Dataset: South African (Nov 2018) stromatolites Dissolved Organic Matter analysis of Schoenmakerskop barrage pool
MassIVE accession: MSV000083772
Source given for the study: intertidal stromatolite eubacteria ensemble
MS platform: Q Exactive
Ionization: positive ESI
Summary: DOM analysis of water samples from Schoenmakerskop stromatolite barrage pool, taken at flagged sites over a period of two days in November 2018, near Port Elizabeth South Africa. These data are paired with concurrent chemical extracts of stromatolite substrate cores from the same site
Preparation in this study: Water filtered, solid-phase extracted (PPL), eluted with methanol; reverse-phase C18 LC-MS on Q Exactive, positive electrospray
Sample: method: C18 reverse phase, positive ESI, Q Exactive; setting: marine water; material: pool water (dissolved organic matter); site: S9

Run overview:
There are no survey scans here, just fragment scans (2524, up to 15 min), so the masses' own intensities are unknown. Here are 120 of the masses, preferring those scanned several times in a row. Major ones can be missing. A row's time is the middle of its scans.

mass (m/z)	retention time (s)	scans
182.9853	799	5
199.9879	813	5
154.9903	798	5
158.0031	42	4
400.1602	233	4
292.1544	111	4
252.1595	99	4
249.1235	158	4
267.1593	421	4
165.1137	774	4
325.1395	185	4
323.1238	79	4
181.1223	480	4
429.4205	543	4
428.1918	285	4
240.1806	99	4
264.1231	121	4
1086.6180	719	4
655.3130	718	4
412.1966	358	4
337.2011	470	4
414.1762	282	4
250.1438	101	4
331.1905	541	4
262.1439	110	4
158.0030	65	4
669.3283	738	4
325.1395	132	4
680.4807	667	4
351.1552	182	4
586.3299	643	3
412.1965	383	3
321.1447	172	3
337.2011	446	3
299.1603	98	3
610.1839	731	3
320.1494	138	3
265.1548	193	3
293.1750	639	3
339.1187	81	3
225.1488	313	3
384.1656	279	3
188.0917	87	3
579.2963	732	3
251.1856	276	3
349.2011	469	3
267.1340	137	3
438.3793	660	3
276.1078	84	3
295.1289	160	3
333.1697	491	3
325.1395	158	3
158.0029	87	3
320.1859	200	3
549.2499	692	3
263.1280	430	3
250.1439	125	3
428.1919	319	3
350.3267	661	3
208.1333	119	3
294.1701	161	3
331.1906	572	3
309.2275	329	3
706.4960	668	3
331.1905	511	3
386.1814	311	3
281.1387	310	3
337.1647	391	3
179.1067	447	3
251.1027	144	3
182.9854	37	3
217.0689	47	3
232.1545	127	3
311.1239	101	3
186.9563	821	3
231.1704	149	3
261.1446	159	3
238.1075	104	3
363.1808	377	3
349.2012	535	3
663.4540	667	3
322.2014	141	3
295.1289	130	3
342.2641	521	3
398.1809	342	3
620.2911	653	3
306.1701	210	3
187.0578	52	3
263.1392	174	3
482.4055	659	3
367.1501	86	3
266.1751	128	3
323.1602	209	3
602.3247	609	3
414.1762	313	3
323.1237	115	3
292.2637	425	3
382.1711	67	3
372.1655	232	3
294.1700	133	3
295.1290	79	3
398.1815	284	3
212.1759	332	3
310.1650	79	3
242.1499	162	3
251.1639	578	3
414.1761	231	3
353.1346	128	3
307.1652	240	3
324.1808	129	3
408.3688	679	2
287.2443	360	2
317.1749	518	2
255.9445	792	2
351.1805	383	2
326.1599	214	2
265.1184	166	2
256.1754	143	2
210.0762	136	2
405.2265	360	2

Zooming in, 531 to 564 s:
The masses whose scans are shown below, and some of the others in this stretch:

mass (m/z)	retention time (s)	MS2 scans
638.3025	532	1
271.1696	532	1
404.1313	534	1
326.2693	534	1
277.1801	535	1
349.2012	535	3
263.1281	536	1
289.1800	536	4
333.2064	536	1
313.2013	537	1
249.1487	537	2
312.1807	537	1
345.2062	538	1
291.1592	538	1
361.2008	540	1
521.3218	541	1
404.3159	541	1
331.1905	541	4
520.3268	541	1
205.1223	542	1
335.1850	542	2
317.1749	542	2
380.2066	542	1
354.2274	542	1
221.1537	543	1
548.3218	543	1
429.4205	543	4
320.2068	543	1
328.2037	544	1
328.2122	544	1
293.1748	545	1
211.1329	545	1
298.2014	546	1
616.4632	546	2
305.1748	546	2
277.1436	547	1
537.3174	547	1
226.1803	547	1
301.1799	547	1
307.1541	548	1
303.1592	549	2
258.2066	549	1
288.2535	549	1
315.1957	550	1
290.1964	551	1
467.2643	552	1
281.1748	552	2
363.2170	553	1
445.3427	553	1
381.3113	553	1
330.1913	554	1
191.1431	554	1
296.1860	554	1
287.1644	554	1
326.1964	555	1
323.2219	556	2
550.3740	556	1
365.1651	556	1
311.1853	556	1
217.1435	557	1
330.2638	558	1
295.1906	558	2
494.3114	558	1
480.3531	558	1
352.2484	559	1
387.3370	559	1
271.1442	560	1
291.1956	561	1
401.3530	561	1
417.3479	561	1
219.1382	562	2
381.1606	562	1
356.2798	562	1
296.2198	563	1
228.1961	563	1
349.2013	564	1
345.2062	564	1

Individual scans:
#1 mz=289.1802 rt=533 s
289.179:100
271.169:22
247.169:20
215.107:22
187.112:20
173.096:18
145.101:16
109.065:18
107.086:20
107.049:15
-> Ion formula C18H25O3+; adduct and structure open.
Peak assignments: m/z 107.049 C7H7O+ (C11H18O2 lost) | m/z 107.086 C8H11+ (C10H14O3 lost) | m/z 109.065 C7H9O+ (C11H16O2 lost) | m/z 145.101 C11H13+ (C7H12O3 lost) | m/z 173.096 C12H13O+ (C6H12O2 lost) | m/z 187.112 C13H15O+ (C5H10O2 lost) | m/z 215.107 C14H15O2+ (C4H10O lost) | m/z 247.169 C16H23O2+ (C2H2O lost) | m/z 271.169 C18H23O2+ (H2O lost) | m/z 289.179 precursor

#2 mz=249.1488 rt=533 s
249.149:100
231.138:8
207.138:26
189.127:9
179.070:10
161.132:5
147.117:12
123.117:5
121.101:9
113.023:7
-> Ion formula C15H21O3+; adduct and structure open.
Peak assignments: m/z 113.023 C5H5O3+ (C10H16 lost) | m/z 121.101 C9H13+ (C6H8O3 lost) | m/z 123.117 C9H15+ (C6H6O3 lost) | m/z 147.117 C11H15+ (C4H6O3 lost) | m/z 161.132 C12H17+ (C3H4O3 lost) | m/z 179.070 C10H11O3+ (C5H10 lost) | m/z 189.127 C13H17O+ (C2H4O2 lost) | m/z 207.138 C13H19O2+ (C2H2O lost) | m/z 231.138 C15H19O2+ (H2O lost) | m/z 249.149 precursor

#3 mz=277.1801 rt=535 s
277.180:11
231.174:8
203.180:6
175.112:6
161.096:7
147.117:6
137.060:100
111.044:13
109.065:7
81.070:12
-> Ion formula C17H25O3+; adduct and structure open.
Peak assignments: m/z 81.070 C6H9+ (C11H16O3 lost) | m/z 109.065 C7H9O+ (C10H16O2 lost) | m/z 111.044 C6H7O2+ (C11H18O lost) | m/z 137.060 C8H9O2+ (C9H16O lost) | m/z 147.117 C11H15+ (C6H10O3 lost) | m/z 161.096 C11H13O+ (C6H12O2 lost) | m/z 175.112 C12H15O+ (C5H10O2 lost) | m/z 203.180 C15H23+ (C2H2O3 lost) | m/z 231.174 C16H23O+ (CH2O2 lost) | m/z 277.180 precursor

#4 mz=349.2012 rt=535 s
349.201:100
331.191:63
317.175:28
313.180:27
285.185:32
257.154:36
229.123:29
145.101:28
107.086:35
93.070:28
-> Ion formula C20H29O5+; adduct and structure open.
Peak assignments: m/z 93.070 C7H9+ | m/z 107.086 C8H11+ | m/z 145.101 C11H13+ | m/z 229.123 C15H17O2+ (C5H12O3 lost) | m/z 257.154 C17H21O2+ (C3H8O3 lost) | m/z 285.185 C19H25O2+ (CH2O2 + H2O lost) | m/z 313.180 C20H25O3+ (2 H2O lost) | m/z 317.175 C19H25O4+ (CH4O lost) | m/z 331.191 C20H27O4+ (H2O lost) | m/z 349.201 precursor

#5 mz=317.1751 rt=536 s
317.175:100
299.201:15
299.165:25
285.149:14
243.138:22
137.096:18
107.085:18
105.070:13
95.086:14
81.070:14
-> Ion formula C19H25O4+; adduct and structure open.
Peak assignments: m/z 81.070 C6H9+ | m/z 95.086 C7H11+ | m/z 105.070 C8H9+ | m/z 107.085 C8H11+ | m/z 137.096 C9H13O+ (C10H12O3 lost) | m/z 243.138 C16H19O2+ (C3H6O2 lost) | m/z 285.149 C18H21O3+ (CH4O lost) | m/z 299.165 C19H23O3+ (H2O lost) | m/z 317.175 precursor

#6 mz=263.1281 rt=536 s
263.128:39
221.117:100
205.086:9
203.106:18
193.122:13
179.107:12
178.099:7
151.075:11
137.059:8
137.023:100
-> Ion formula C15H19O4+; adduct and structure open.
Peak assignments: m/z 137.023 C7H5O3+ (C8H14O lost) | m/z 137.059 C8H9O2+ (C7H10O2 lost) | m/z 151.075 C9H11O2+ (C6H8O2 lost) | m/z 179.107 C11H15O2+ (C4H4O2 lost) | m/z 193.122 C12H17O2+ (C3H2O2 lost) | m/z 203.106 C13H15O2+ (C2H4O2 lost) | m/z 205.086 C12H13O3+ (C3H6O lost) | m/z 221.117 C13H17O3+ (C2H2O lost) | m/z 263.128 precursor

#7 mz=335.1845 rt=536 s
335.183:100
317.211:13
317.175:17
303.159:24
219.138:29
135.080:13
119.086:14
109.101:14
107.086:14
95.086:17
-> Ion formula C19H27O5+; adduct and structure open. This ion alone may not settle the call.
Peak assignments: m/z 95.086 C7H11+ | m/z 107.086 C8H11+ | m/z 109.101 C8H13+ | m/z 119.086 C9H11+ | m/z 135.080 C9H11O+ | m/z 219.138 C14H19O2+ (C5H8O3 lost) | m/z 303.159 C18H23O4+ (CH4O lost) | m/z 317.175 C19H25O4+ (H2O lost) | m/z 335.183 precursor

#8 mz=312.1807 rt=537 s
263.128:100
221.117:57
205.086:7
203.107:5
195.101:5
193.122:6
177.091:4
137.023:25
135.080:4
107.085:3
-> Ion formula C16H26NO5+; adduct and structure open.
Peak assignments: m/z 135.080 C9H11O+ (C7H15NO4 lost) | m/z 137.023 C7H5O3+ (C9H21NO2 lost) | m/z 193.122 C12H17O2+ (C4H9NO3 lost) | m/z 195.101 C11H15O3+ (C5H11NO2 lost) | m/z 203.107 C13H15O2+ | m/z 221.117 C13H17O3+ (C3H9NO2 lost) | m/z 263.128 C15H19O4+

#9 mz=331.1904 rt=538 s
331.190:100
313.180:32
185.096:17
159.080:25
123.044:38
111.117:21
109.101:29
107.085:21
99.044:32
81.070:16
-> Ion formula C20H27O4+; adduct and structure open.
Peak assignments: m/z 81.070 C6H9+ | m/z 99.044 C5H7O2+ | m/z 107.085 C8H11+ | m/z 109.101 C8H13+ | m/z 111.117 C8H15+ | m/z 123.044 C7H7O2+ | m/z 159.080 C11H11O+ (C9H16O3 lost) | m/z 185.096 C13H13O+ (C7H14O3 lost) | m/z 313.180 C20H25O3+ (H2O lost) | m/z 331.190 precursor

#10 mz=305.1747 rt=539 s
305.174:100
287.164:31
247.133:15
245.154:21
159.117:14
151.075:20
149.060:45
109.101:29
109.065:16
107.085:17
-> Ion formula C18H25O4+; adduct and structure open.
Peak assignments: m/z 107.085 C8H11+ (C10H14O4 lost) | m/z 109.065 C7H9O+ (C11H16O3 lost) | m/z 109.101 C8H13+ (C10H12O4 lost) | m/z 149.060 C9H9O2+ (C9H16O2 lost) | m/z 151.075 C9H11O2+ (C9H14O2 lost) | m/z 159.117 C12H15+ (C6H10O4 lost) | m/z 245.154 C16H21O2+ (C2H4O2 lost) | m/z 247.133 C15H19O3+ (C3H6O lost) | m/z 287.164 C18H23O3+ (H2O lost) | m/z 305.174 precursor

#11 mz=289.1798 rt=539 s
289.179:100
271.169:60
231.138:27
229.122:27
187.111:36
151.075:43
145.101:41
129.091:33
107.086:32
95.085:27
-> Ion formula C18H25O3+; adduct and structure open.
Peak assignments: m/z 95.085 C7H11+ (C11H14O3 lost) | m/z 107.086 C8H11+ (C10H14O3 lost) | m/z 129.091 C7H13O2+ (C11H12O lost) | m/z 145.101 C11H13+ (C7H12O3 lost) | m/z 151.075 C9H11O2+ (C9H14O lost) | m/z 187.111 C13H15O+ (C5H10O2 lost) | m/z 229.122 C15H17O2+ (C3H8O lost) | m/z 231.138 C15H19O2+ (C3H6O lost) | m/z 271.169 C18H23O2+ (H2O lost) | m/z 289.179 precursor

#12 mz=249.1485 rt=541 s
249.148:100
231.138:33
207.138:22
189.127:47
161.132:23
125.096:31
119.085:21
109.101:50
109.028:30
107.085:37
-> Ion formula C15H21O3+; adduct and structure open.
Peak assignments: m/z 107.085 C8H11+ (C7H10O3 lost) | m/z 109.028 C6H5O2+ (C9H16O lost) | m/z 109.101 C8H13+ (C7H8O3 lost) | m/z 119.085 C9H11+ (C6H10O3 lost) | m/z 125.096 C8H13O+ (C7H8O2 lost) | m/z 161.132 C12H17+ (C3H4O3 lost) | m/z 189.127 C13H17O+ (C2H4O2 lost) | m/z 207.138 C13H19O2+ (C2H2O lost) | m/z 231.138 C15H19O2+ (H2O lost) | m/z 249.148 precursor

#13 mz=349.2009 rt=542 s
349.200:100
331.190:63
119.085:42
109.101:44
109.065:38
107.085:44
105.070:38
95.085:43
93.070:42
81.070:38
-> Best ion formula, uncertain: C20H29O5+.
Peak assignments: m/z 81.070 C6H9+ | m/z 93.070 C7H9+ | m/z 95.085 C7H11+ | m/z 105.070 C8H9+ | m/z 107.085 C8H11+ | m/z 109.065 C7H9O+ | m/z 109.101 C8H13+ | m/z 119.085 C9H11+ | m/z 331.190 C20H27O4+ (H2O lost) | m/z 349.200 precursor

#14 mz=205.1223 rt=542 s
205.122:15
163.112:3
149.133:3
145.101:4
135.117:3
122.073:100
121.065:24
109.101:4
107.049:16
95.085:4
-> Ion formula C13H17O2+; adduct and structure open.
Peak assignments: m/z 107.049 C7H7O+ (C6H10O lost) | m/z 109.101 C8H13+ (C5H4O2 lost) | m/z 121.065 C8H9O+ (C5H8O lost) | m/z 122.073 C8H10O+• | m/z 205.122 precursor

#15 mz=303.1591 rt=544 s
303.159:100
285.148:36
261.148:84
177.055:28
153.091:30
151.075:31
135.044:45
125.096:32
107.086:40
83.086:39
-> Ion formula C18H23O4+; adduct and structure open.
Peak assignments: m/z 83.086 C6H11+ | m/z 107.086 C8H11+ (C10H12O4 lost) | m/z 125.096 C8H13O+ (C10H10O3 lost) | m/z 135.044 C8H7O2+ (C10H16O2 lost) | m/z 151.075 C9H11O2+ (C9H12O2 lost) | m/z 153.091 C9H13O2+ (C9H10O2 lost) | m/z 177.055 C10H9O3+ (C8H14O lost) | m/z 261.148 C16H21O3+ (C2H2O lost) | m/z 285.148 C18H21O3+ (H2O lost) | m/z 303.159 precursor

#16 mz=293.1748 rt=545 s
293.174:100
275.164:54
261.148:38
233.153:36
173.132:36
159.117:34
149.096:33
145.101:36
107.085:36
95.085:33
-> Ion formula C17H25O4+; adduct and structure open.
Peak assignments: m/z 95.085 C7H11+ (C10H14O4 lost) | m/z 107.085 C8H11+ (C9H14O4 lost) | m/z 145.101 C11H13+ (C6H12O4 lost) | m/z 149.096 C10H13O+ (C7H12O3 lost) | m/z 159.117 C12H15+ (C5H10O4 lost) | m/z 173.132 C13H17+ (C4H8O4 lost) | m/z 233.153 C15H21O2+ (C2H4O2 lost) | m/z 261.148 C16H21O3+ (CH4O lost) | m/z 275.164 C17H23O3+ (H2O lost) | m/z 293.174 precursor

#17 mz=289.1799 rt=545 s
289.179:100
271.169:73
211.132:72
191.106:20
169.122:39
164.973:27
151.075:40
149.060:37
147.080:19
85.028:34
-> Ion formula C18H25O3+; adduct and structure open.
Peak assignments: m/z 85.028 C4H5O2+ | m/z 147.080 C10H11O+ (C8H14O2 lost) | m/z 149.060 C9H9O2+ (C9H16O lost) | m/z 151.075 C9H11O2+ (C9H14O lost) | m/z 169.122 C10H17O2+ (C8H8O lost) | m/z 191.106 C12H15O2+ (C6H10O lost) | m/z 211.132 C12H19O3+ (C6H6 lost) | m/z 271.169 C18H23O2+ (H2O lost) | m/z 289.179 precursor

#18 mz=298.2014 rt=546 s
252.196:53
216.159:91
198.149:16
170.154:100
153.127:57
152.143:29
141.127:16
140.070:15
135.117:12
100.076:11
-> Ion C16H28NO4+, likely [M+H]+ of C16H27NO4; structure open.
Peak assignments: m/z 100.076 C5H10NO+ (C11H18O3 lost) | m/z 135.117 C10H15+ (C6H13NO4 lost) | m/z 140.070 C7H10NO2+ (C9H18O2 lost) | m/z 141.127 C9H17O+ (C7H11NO3 lost) | m/z 152.143 C10H18N+ (C6H10O4 lost) | m/z 153.127 C10H17O+ (C6H11NO3 lost) | m/z 170.154 C10H20NO+ (C6H8O3 lost) | m/z 198.149 C11H20NO2+ (C5H8O2 lost) | m/z 216.159 C11H22NO3+ (C5H6O lost) | m/z 252.196 C15H26NO2+ (CH2O2 lost)

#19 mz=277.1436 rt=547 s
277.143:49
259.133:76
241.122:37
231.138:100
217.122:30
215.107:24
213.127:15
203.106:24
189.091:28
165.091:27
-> Ion C16H21O4+, likely [M+H]+ of C16H20O4; structure open.
Candidates, with the chance of each: CC1=C(C)C(=O)C(CCC2(C)CCC(=O)O2)=C(C)C1=O as [M+H]+ (0.21) | CC(=CCC1=C(C)C(=O)C(C)=C(C)C1=O)CCC(=O)O as [M+H]+ (0.16) | Tocopheronic acid, CC1=C(C)C(=O)C(CCC(C)(O)CCC(=O)O)=C(C)C1=O as [M+H-H2O]+ (0.07) | not listed (0.56)
Peak assignments: m/z 165.091 C10H13O2+ (C6H8O2 lost) | m/z 189.091 C12H13O2+ (C4H8O2 lost) | m/z 203.106 C13H15O2+ (C3H6O2 lost) | m/z 213.127 C15H17O+ (CH2O2 + H2O lost) | m/z 215.107 C14H15O2+ (C2H6O2 lost) | m/z 217.122 C14H17O2+ (C2H4O2 lost) | m/z 231.138 C15H19O2+ (CH2O2 lost) | m/z 241.122 C16H17O2+ (2 H2O lost) | m/z 259.133 C16H19O3+ (H2O lost) | m/z 277.143 precursor

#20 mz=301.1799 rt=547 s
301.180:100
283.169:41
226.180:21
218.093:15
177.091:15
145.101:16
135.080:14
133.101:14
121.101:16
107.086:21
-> Ion formula C19H25O3+; adduct and structure open.
Peak assignments: m/z 107.086 C8H11+ (C11H14O3 lost) | m/z 121.101 C9H13+ (C10H12O3 lost) | m/z 133.101 C10H13+ (C9H12O3 lost) | m/z 135.080 C9H11O+ (C10H14O2 lost) | m/z 145.101 C11H13+ (C8H12O3 lost) | m/z 177.091 C11H13O2+ (C8H12O lost) | m/z 218.093 C13H14O3+• | m/z 283.169 C19H23O2+ (H2O lost) | m/z 301.180 precursor

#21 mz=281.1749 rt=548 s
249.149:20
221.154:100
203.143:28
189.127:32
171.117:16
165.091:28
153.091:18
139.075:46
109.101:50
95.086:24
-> Ion C16H25O4+, likely [M+H]+ of C16H24O4; structure open.
Peak assignments: m/z 95.086 C7H11+ (C9H14O4 lost) | m/z 109.101 C8H13+ (C8H12O4 lost) | m/z 139.075 C8H11O2+ (C8H14O2 lost) | m/z 153.091 C9H13O2+ (C7H12O2 lost) | m/z 165.091 C10H13O2+ (C6H12O2 lost) | m/z 171.117 C13H15+ | m/z 189.127 C13H17O+ (C3H8O3 lost) | m/z 203.143 C14H19O+ (C2H6O3 lost) | m/z 221.154 C14H21O2+ (C2H4O2 lost) | m/z 249.149 C15H21O3+ (CH4O lost)

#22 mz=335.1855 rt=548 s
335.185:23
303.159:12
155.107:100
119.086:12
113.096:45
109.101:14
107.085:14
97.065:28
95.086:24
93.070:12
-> Ion formula C19H27O5+; adduct and structure open.
Peak assignments: m/z 93.070 C7H9+ | m/z 95.086 C7H11+ | m/z 97.065 C6H9O+ | m/z 107.085 C8H11+ | m/z 109.101 C8H13+ | m/z 113.096 C7H13O+ | m/z 119.086 C9H11+ | m/z 155.107 C9H15O2+ (C10H12O3 lost) | m/z 303.159 C18H23O4+ (CH4O lost) | m/z 335.185 precursor

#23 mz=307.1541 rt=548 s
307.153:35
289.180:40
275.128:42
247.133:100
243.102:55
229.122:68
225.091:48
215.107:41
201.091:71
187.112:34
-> Ion formula C17H23O5+; adduct and structure open.
Peak assignments: m/z 187.112 C13H15O+ (C4H8O4 lost) | m/z 201.091 C13H13O2+ (C4H10O3 lost) | m/z 215.107 C14H15O2+ (C3H8O3 lost) | m/z 225.091 C15H13O2+ | m/z 229.122 C15H17O2+ (C2H6O3 lost) | m/z 243.102 C15H15O3+ | m/z 247.133 C15H19O3+ (C2H4O2 lost) | m/z 275.128 C16H19O4+ (CH4O lost) | m/z 307.153 precursor

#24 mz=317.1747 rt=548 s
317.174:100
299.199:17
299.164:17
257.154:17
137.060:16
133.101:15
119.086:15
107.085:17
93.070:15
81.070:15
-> Ion formula C19H25O4+; adduct and structure open.
Peak assignments: m/z 81.070 C6H9+ | m/z 93.070 C7H9+ | m/z 107.085 C8H11+ | m/z 119.086 C9H11+ (C10H14O4 lost) | m/z 133.101 C10H13+ (C9H12O4 lost) | m/z 137.060 C8H9O2+ (C11H16O2 lost) | m/z 257.154 C17H21O2+ (C2H4O2 lost) | m/z 299.164 C19H23O3+ (H2O lost) | m/z 317.174 precursor

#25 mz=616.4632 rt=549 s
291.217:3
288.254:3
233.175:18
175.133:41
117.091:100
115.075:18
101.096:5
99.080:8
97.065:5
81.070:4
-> PPG (10), CC(O)COC(C)COC(C)COC(C)COC(C)COC(C)COC(C)COC(C)COC(C)COC(C)CO or a close isomer (C30H62O11, [M+NH4]+).
Candidates for C30H62O11 [M+NH4]+, with the chance of each: PPG (10), CC(O)COC(C)COC(C)COC(C)COC(C)COC(C)COC(C)COC(C)COC(C)COC(C)CO (0.47) | CC(O)COC(C)COC(C)COC(C)COC(C)COCC(C)OCC(C)OCC(C)OCC(C)OCC(C)O (0.10) | not listed (0.43)
Peak assignments: m/z 97.065 C6H9O+ | m/z 99.080 C6H11O+ | m/z 101.096 C6H13O+ | m/z 115.075 C6H11O2+ | m/z 117.091 C6H13O2+ | m/z 175.133 C9H19O3+ | m/z 233.175 C12H25O4+

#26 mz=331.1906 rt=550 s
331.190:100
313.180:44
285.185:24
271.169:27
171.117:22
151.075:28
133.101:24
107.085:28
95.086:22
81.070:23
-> Ion formula C20H27O4+; adduct and structure open.
Peak assignments: m/z 81.070 C6H9+ | m/z 95.086 C7H11+ | m/z 107.085 C8H11+ | m/z 133.101 C10H13+ (C10H14O4 lost) | m/z 151.075 C9H11O2+ (C11H16O2 lost) | m/z 171.117 C13H15+ (C7H12O4 lost) | m/z 271.169 C18H23O2+ (C2H4O2 lost) | m/z 285.185 C19H25O2+ (CH2O2 lost) | m/z 313.180 C20H25O3+ (H2O lost) | m/z 331.190 precursor

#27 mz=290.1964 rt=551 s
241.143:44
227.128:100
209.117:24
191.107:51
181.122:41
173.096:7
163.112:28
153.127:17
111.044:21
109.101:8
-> Level 3: related to the [M+NH4]+ ion of 4-Oxododecanedioic acid, O=C(O)CCCCCCCC(=O)CCC(=O)O, with +C2H4 (+28.0313 Da). That gives C14H24O5 ([M+NH4]+). Treat the relationship as a lead only.
Peak assignments: m/z 109.101 C8H13+ (C6H15NO5 lost) | m/z 111.044 C6H7O2+ | m/z 153.127 C10H17O+ (C4H11NO4 lost) | m/z 163.112 C11H15O+ | m/z 173.096 C12H13O+ | m/z 181.122 C11H17O2+ | m/z 191.107 C12H15O2+ | m/z 209.117 C12H17O3+ | m/z 227.128 C12H19O4+

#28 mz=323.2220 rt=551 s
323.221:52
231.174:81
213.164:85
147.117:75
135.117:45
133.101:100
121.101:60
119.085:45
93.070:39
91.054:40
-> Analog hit: Dihydrotestosterone | CC12CCC3C(CCC4CC(=O)CCC43C)C1CCC2O | [M+H]+ | delta +31.9898 | +O2. Formula C19H30O4, [M+H]+. The formula is firmer than the structure.
Peak assignments: m/z 91.054 C7H7+ | m/z 93.070 C7H9+ | m/z 119.085 C9H11+ | m/z 121.101 C9H13+ | m/z 133.101 C10H13+ (C9H18O4 lost) | m/z 135.117 C10H15+ (C9H16O4 lost) | m/z 147.117 C11H15+ (C8H16O4 lost) | m/z 213.164 C16H21+ | m/z 323.221 precursor

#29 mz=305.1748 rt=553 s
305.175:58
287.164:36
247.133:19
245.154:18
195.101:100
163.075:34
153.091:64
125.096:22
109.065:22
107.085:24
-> Ion formula C18H25O4+; adduct and structure open.
Peak assignments: m/z 107.085 C8H11+ (C10H14O4 lost) | m/z 109.065 C7H9O+ (C11H16O3 lost) | m/z 125.096 C8H13O+ (C10H12O3 lost) | m/z 153.091 C9H13O2+ (C9H12O2 lost) | m/z 163.075 C10H11O2+ (C8H14O2 lost) | m/z 195.101 C11H15O3+ (C7H10O lost) | m/z 245.154 C16H21O2+ (C2H4O2 lost) | m/z 247.133 C15H19O3+ (C3H6O lost) | m/z 287.164 C18H23O3+ (H2O lost) | m/z 305.175 precursor

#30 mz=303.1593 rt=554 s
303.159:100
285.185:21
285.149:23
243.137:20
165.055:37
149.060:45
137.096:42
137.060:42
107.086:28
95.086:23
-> Ion formula C18H23O4+; adduct and structure open.
Peak assignments: m/z 95.086 C7H11+ | m/z 107.086 C8H11+ (C10H12O4 lost) | m/z 137.060 C8H9O2+ (C10H14O2 lost) | m/z 137.096 C9H13O+ (C9H10O3 lost) | m/z 149.060 C9H9O2+ (C9H14O2 lost) | m/z 165.055 C9H9O3+ (C9H14O lost) | m/z 243.137 C16H19O2+ (C2H4O2 lost) | m/z 285.149 C18H21O3+ (H2O lost) | m/z 303.159 precursor

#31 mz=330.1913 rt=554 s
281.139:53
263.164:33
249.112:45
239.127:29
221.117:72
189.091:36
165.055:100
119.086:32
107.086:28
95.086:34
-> Ion C16H28NO6+, likely [M+NH4]+ of C16H24O6; structure open.
Candidates for C16H24O6 [M+NH4]+, with the chance of each: Murranofuran A, CCC(C)(C(=O)OC)C(=O)C1=COC(OC)C1C(C)C(C)=O (0.10) | not listed (0.90)
Peak assignments: m/z 95.086 C7H11+ | m/z 107.086 C8H11+ | m/z 119.086 C9H11+ | m/z 165.055 C9H9O3+ | m/z 221.117 C13H17O3+ | m/z 239.127 C13H19O4+ (C3H9NO2 lost) | m/z 249.112 C14H17O4+ | m/z 281.139 C15H21O5+

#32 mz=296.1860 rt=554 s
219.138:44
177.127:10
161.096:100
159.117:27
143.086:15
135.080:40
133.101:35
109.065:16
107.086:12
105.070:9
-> Ion formula C16H26NO4+; adduct and structure open.
Peak assignments: m/z 105.070 C8H9+ (C8H17NO4 lost) | m/z 107.086 C8H11+ (C8H15NO4 lost) | m/z 109.065 C7H9O+ (C9H17NO3 lost) | m/z 133.101 C10H13+ (C6H13NO4 lost) | m/z 135.080 C9H11O+ (C7H15NO3 lost) | m/z 143.086 C11H11+ | m/z 159.117 C12H15+ (C4H11NO4 lost) | m/z 161.096 C11H13O+ (C5H13NO3 lost) | m/z 177.127 C12H17O+ (C4H9NO3 lost) | m/z 219.138 C14H19O2+ (C2H7NO2 lost)

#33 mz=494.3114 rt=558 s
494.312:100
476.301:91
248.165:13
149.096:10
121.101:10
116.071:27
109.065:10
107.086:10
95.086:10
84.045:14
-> Ion formula C27H44NO7+; adduct and structure open.
Peak assignments: m/z 84.045 C4H6NO+ | m/z 95.086 C7H11+ | m/z 107.086 C8H11+ | m/z 109.065 C7H9O+ | m/z 116.071 C5H10NO2+ | m/z 121.101 C9H13+ | m/z 149.096 C10H13O+ | m/z 248.165 C15H22NO2+ | m/z 476.301 C27H42NO6+ (H2O lost) | m/z 494.312 precursor

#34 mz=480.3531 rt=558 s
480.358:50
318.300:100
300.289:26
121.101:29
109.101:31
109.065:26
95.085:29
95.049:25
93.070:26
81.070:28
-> Neutral losses: C6H10O5 to 318.300, C6H12O6 to 300.289. Candidate ion formulas, none certain: C24H50NO8+ 0.72. If C24H50NO8+: fragments: 318.300 C18H40NO3+, 300.289 C18H38NO2+, 121.101 C9H13+, 109.101 C8H13+, 109.065 C7H9O+, 95.085 C7H11+, 95.049 C6H7O+, 93.070 C7H9+, 81.070 C6H9+. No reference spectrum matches.

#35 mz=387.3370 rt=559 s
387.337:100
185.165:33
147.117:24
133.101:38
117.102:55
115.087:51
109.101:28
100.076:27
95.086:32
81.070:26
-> Candidate ion formulas, none certain: C25H43N2O+ 0.68. Top candidate: [M+H]+ of C25H42N2O. If C25H43N2O+: assigned product ions: 185.165 C10H21N2O+, 147.117 C11H15+, 133.101 C10H13+, 117.102 C5H13N2O+, 115.087 C5H11N2O+, 109.101 C8H13+, 100.076 C5H10NO+, 95.086 C7H11+, 81.070 C6H9+. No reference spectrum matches.

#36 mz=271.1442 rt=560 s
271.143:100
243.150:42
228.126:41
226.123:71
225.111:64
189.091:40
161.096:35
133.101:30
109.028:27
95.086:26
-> Ion C16H19N2O2+, likely [M+H]+ of C16H18N2O2; structure open. A better scan would help confirm this.
Peak assignments: m/z 95.086 C7H11+ (C9H8N2O2 lost) | m/z 109.028 C6H5O2+ (C10H14N2 lost) | m/z 133.101 C10H13+ (C6H6N2O2 lost) | m/z 161.096 C11H13O+ (C5H6N2O lost) | m/z 189.091 C12H13O2+ (C4H6N2 lost) | m/z 226.123 C15H16NO+ (CH3NO lost) | m/z 228.126 C14H16N2O+• | m/z 243.150 C15H19N2O+ (CO lost) | m/z 271.143 precursor

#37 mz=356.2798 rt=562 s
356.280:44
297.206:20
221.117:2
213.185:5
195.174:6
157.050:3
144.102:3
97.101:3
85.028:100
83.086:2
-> Level 3: CAR 13:1 | C20H37NO4 | [M+H]+.
Peak assignments: m/z 85.028 C4H5O2+ | m/z 195.174 C13H23O+ (C7H15NO3 lost) | m/z 213.185 C13H25O2+ (C7H13NO2 lost) | m/z 297.206 C17H29O4+ (C3H9N lost) | m/z 356.280 precursor

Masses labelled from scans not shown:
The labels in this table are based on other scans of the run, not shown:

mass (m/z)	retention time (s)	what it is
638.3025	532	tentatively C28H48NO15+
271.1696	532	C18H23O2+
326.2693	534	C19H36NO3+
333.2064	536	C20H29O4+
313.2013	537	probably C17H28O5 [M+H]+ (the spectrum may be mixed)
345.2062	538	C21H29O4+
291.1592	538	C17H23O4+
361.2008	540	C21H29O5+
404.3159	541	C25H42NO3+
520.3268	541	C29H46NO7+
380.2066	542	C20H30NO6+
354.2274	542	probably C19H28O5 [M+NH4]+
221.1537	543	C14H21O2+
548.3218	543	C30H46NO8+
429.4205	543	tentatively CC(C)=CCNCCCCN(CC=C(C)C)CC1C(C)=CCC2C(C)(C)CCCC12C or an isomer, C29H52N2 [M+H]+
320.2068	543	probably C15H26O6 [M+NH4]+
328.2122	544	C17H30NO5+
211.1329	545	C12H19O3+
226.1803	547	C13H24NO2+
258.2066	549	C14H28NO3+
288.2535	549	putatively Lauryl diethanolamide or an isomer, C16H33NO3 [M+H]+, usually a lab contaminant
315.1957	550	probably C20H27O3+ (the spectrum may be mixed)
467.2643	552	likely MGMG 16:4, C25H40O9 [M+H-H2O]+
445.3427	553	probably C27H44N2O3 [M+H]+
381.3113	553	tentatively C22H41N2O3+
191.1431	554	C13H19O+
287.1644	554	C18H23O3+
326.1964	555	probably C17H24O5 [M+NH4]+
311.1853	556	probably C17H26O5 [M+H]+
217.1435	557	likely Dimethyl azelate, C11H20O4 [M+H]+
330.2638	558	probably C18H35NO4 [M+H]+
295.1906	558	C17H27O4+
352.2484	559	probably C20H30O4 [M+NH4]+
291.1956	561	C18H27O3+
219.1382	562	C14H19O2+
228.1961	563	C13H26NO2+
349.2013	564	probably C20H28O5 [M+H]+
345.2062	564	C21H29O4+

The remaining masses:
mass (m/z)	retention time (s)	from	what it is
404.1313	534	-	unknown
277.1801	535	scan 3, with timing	probably [M+H-2H2O]+ of the molecule that gives 313.2013 (C17H28O5)
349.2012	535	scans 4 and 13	C20H29O5+
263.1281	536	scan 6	C15H19O4+
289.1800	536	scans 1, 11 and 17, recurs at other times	C18H25O3+ (perhaps background, or a peak's tail)
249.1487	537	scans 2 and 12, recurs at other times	C15H21O3+ (perhaps background, or a peak's tail)
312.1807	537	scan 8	C16H26NO5+
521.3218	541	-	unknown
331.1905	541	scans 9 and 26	C20H27O4+
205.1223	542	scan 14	C13H17O2+
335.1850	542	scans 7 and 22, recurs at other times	probably C19H27O5+ (perhaps background, or a peak's tail)
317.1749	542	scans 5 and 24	C19H25O4+
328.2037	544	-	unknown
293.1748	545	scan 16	C17H25O4+
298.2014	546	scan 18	probably C16H27NO4 [M+H]+
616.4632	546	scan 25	PPG (10) or an isomer, C30H62O11 [M+NH4]+, usually a lab contaminant
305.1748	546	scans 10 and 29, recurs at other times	C18H25O4+ (perhaps background, or a peak's tail)
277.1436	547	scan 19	probably C16H20O4 [M+H]+
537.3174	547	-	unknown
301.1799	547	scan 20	C19H25O3+
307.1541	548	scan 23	C17H23O5+
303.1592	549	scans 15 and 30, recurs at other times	C18H23O4+ (perhaps background, or a peak's tail)
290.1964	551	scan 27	probably C14H24O5 [M+NH4]+
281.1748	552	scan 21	probably C16H24O4 [M+H]+
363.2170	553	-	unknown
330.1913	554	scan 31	probably C16H24O6 [M+NH4]+
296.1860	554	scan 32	C16H26NO4+
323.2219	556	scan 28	probably C19H30O4 [M+H]+
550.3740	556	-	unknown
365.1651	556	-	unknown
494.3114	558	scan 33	C27H44NO7+
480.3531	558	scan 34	unknown
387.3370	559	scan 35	unknown
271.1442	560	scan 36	probably C16H18N2O2 [M+H]+
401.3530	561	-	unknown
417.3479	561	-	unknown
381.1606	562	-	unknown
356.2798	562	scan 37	CAR 13:1, C20H37NO4 [M+H]+
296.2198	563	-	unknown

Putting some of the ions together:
- At 537 s, 2 masses probably come from one molecule, C17H28O5: 313.2013 [M+H]+ and 277.1801 [M+H-2H2O]+.